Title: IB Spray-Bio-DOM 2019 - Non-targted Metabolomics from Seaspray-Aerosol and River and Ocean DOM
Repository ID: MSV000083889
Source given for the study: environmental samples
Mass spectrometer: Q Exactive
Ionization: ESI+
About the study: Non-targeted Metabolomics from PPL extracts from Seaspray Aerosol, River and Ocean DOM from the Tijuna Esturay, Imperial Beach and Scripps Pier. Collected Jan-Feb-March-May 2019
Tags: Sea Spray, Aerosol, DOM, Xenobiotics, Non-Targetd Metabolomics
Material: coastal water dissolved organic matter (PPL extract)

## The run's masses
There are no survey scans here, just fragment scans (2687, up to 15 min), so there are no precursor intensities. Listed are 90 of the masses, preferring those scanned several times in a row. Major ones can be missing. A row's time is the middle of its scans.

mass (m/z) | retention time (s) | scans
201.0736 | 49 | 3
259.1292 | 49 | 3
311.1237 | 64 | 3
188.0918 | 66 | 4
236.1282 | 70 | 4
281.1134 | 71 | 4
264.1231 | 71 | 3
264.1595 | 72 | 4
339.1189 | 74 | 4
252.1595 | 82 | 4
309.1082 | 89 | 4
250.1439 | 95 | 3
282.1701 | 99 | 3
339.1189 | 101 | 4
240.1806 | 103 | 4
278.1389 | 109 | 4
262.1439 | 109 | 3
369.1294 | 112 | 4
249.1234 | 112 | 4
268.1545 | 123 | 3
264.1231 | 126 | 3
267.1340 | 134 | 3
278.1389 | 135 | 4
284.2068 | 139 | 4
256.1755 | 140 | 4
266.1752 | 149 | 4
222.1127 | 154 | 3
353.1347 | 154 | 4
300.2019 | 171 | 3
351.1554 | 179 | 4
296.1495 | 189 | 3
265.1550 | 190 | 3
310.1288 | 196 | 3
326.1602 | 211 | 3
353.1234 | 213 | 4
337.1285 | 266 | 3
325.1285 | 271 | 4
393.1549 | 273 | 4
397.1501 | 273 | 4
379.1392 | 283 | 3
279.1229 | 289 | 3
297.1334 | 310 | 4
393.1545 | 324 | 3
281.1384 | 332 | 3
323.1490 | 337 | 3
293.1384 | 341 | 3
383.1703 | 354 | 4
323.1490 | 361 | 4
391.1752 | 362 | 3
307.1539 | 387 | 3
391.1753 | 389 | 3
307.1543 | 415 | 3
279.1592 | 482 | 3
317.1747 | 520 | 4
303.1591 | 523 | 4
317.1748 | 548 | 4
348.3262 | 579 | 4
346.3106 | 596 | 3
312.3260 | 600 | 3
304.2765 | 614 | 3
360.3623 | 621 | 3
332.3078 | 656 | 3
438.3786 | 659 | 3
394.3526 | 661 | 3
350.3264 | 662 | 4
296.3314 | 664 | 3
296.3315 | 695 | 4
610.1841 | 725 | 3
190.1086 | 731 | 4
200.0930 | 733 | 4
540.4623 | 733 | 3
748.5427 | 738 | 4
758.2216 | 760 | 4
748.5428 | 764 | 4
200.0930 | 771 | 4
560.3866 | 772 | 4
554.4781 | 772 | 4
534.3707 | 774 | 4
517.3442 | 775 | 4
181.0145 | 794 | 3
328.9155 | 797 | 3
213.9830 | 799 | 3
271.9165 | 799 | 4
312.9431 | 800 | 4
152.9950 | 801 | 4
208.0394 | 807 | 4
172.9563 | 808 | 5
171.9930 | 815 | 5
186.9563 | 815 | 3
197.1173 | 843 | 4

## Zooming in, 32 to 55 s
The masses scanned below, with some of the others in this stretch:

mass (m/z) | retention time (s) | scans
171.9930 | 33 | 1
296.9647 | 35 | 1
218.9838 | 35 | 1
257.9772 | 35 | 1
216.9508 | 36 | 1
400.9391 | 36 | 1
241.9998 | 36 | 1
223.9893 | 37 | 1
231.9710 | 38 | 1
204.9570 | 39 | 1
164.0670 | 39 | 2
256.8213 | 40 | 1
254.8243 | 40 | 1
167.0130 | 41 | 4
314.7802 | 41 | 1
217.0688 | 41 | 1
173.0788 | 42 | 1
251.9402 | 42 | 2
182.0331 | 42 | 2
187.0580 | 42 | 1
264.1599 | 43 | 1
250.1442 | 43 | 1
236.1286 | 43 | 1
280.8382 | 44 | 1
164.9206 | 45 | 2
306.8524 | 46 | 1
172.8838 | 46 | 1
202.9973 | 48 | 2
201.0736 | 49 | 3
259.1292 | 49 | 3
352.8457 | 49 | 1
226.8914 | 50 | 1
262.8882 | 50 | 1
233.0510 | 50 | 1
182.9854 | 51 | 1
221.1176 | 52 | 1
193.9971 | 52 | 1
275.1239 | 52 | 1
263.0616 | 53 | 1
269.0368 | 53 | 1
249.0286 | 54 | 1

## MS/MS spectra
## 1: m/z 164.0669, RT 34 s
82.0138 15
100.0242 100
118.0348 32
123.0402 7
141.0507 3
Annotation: Likely magnesium adduct ion: MgC6H10N3O+.

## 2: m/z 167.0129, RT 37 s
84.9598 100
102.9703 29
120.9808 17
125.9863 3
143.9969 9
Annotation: Reads as inorganic or metal-containing ion.

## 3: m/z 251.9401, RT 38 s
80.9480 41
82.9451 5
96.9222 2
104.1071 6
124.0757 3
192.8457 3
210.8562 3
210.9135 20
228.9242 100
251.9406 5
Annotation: Reads as inorganic or metal-containing ion.

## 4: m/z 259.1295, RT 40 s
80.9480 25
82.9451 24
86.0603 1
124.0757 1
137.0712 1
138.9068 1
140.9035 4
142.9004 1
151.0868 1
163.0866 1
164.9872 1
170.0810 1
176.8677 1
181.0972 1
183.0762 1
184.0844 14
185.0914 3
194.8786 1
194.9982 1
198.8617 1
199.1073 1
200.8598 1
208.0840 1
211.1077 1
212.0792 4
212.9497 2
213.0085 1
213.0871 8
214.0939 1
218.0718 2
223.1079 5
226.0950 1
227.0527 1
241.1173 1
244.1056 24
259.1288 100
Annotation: Ion C11H19N2O5+, likely [M+H]+ of C11H18N2O5; structure open.
Annotated peaks:
- 151.0868 C8H11N2O+
- 163.0866 C9H11N2O+
- 170.0810 C8H12NO3+ (loss of C3H7NO2)
- 184.0844 C8H12N2O3+•
- 185.0914 C8H13N2O3+ (loss of C3H6O2)
- 199.1073 C9H15N2O3+ (loss of C2H4O2)
- 211.1077 C10H15N2O3+ (loss of CH4O2)
- 212.0792 C9H12N2O4+•
- 213.0871 C9H13N2O4+ (loss of C2H6O)
- 223.1079 C11H15N2O3+ (loss of 2 H2O)
- 244.1056 C10H16N2O5+•
- 259.1288 C11H19N2O5+ precursor
Structure candidates for C11H18N2O5 [M+H]+, most likely first:
- 17% aplysiapalythine C, CN=C1CC(O)(CO)CC(NCC(=O)O)=C1OC
- 5% COC1=C(NC=C(O)CO)CC(O)(CO)CC1=N (in silico)
- 78% not listed

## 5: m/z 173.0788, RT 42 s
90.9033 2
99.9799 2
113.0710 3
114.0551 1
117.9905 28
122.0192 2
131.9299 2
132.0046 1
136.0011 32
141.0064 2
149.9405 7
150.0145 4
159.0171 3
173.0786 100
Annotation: Ion formula probably C6H14NaO4+. This scan alone may not settle the call.

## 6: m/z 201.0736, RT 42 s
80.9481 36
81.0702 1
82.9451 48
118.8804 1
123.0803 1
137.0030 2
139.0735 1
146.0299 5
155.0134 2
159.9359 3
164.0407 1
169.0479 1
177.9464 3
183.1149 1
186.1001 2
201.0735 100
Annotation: Ion formula probably C7H14NaO5+. This scan alone may not settle the call.

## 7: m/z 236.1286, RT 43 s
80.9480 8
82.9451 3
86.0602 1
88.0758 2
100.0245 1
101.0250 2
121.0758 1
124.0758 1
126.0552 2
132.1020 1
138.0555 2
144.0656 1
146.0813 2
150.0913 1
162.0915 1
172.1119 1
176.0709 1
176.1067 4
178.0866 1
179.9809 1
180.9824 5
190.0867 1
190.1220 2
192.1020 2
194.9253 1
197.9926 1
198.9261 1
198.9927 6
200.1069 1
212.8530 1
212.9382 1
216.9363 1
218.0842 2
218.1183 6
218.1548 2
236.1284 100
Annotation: Ion formula probably C13H18NO3+.

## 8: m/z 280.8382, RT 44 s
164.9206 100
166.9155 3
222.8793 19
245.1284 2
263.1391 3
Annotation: Reads as inorganic or metal-containing ion.

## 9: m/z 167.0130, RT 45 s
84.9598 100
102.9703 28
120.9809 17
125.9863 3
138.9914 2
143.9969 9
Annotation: Reads as inorganic or metal-containing ion.

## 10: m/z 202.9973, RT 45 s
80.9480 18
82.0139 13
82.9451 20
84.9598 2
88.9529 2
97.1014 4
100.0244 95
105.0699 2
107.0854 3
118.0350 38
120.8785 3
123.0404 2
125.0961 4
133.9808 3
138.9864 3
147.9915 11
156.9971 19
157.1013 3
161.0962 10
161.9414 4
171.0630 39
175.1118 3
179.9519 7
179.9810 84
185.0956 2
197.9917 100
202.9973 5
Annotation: Likely magnesium adduct ion: MgC4H7N2O4S+.

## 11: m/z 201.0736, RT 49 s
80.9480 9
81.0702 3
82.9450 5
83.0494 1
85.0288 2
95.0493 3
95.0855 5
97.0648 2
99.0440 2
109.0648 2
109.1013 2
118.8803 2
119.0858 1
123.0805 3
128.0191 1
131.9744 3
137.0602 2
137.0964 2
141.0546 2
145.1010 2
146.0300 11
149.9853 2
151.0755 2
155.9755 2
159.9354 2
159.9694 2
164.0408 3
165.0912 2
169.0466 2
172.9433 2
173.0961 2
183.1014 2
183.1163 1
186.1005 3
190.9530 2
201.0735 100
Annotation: Ion formula probably C7H14NaO5+. This scan alone may not settle the call.

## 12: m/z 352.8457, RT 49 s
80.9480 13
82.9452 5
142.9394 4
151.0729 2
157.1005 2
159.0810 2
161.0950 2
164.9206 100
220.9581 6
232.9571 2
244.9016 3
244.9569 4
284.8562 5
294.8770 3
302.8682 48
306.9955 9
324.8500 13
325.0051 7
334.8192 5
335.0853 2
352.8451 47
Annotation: Reads as inorganic or metal-containing ion.

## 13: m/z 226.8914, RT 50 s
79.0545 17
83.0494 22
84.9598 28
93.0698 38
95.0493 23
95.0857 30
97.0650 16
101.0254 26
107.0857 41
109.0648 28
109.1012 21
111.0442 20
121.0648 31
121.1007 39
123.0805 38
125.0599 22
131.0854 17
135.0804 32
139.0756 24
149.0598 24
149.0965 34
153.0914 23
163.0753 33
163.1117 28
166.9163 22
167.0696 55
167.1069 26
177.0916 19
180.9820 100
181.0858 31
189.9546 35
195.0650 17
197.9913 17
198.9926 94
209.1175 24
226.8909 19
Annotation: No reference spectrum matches. Formula: undetermined.

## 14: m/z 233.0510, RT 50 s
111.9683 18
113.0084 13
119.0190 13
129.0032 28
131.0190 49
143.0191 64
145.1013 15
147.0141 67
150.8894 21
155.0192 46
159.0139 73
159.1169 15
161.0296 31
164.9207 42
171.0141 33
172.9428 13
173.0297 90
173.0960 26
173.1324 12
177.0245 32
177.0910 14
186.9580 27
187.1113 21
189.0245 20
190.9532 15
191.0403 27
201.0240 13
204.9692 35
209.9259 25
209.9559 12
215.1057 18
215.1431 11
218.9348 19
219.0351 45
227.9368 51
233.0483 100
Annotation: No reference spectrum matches. Formula: undetermined. Mass differences fit CH4O to 201.0240, C2H2O to 191.0403, C2H4O2 to 173.0297.

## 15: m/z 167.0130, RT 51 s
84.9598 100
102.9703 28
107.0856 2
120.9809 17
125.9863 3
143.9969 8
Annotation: Reads as inorganic or metal-containing ion.

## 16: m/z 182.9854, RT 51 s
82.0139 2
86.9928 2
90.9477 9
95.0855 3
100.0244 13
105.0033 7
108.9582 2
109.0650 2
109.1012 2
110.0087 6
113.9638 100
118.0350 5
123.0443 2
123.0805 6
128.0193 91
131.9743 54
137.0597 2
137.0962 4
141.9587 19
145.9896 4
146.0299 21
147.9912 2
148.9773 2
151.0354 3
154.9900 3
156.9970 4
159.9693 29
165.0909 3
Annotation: Likely iron adduct ion: FeC5H7N2O2+. This scan alone may not settle the call.

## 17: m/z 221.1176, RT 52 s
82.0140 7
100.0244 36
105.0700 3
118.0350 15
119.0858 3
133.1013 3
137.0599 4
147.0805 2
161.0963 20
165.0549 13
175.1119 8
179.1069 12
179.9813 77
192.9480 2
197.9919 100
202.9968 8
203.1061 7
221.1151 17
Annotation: Ion formula probably C13H17O3+. Much of the strong signal is not assigned to this ion.

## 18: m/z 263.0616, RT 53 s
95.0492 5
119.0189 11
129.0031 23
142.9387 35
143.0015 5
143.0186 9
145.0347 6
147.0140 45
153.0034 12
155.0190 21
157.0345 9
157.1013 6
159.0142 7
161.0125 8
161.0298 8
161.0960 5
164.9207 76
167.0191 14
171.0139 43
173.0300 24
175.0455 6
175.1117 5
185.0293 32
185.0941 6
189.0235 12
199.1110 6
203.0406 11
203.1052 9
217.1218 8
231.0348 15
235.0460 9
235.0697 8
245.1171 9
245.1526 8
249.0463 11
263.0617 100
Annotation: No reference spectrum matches. Formula: undetermined. Mass differences fit CH4O to 231.0348, C2H4O2 to 203.0406.

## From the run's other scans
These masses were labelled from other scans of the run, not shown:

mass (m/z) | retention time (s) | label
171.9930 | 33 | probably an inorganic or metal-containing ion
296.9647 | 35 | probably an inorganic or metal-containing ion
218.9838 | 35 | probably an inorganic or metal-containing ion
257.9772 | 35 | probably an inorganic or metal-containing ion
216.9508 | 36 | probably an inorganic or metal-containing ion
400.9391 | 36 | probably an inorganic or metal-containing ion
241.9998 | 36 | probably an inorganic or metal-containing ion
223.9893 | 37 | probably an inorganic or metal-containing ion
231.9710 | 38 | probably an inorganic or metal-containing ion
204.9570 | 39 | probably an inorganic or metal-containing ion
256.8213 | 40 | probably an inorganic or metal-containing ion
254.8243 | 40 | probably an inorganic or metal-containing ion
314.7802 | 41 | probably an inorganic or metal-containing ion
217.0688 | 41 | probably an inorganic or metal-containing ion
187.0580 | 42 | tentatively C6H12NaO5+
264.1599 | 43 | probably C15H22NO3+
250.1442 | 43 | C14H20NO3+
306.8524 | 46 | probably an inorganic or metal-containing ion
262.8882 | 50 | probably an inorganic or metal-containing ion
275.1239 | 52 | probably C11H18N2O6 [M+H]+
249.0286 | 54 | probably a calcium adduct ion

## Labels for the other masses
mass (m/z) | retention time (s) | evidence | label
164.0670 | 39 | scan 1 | probably a magnesium adduct ion
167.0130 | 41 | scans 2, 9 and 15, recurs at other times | probably an inorganic or metal-containing ion (perhaps background, or a peak's tail)
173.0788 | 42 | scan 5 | tentatively C6H14NaO4+
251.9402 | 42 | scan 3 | probably an inorganic or metal-containing ion
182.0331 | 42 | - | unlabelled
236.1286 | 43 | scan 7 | tentatively C13H18NO3+
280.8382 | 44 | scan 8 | probably an inorganic or metal-containing ion
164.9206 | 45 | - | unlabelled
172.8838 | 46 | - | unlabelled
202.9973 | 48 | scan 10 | probably a magnesium adduct ion
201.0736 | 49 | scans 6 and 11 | tentatively C7H14NaO5+
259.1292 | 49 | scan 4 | probably C11H18N2O5 [M+H]+
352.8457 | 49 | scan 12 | probably an inorganic or metal-containing ion
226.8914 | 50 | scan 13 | unlabelled
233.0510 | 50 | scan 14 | unlabelled
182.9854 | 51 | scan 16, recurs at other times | probably an iron adduct ion (perhaps background, or a peak's tail)
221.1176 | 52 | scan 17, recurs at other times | tentatively C13H17O3+ (the spectrum may be mixed) (perhaps background, or a peak's tail)
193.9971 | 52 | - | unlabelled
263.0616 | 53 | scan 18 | unlabelled
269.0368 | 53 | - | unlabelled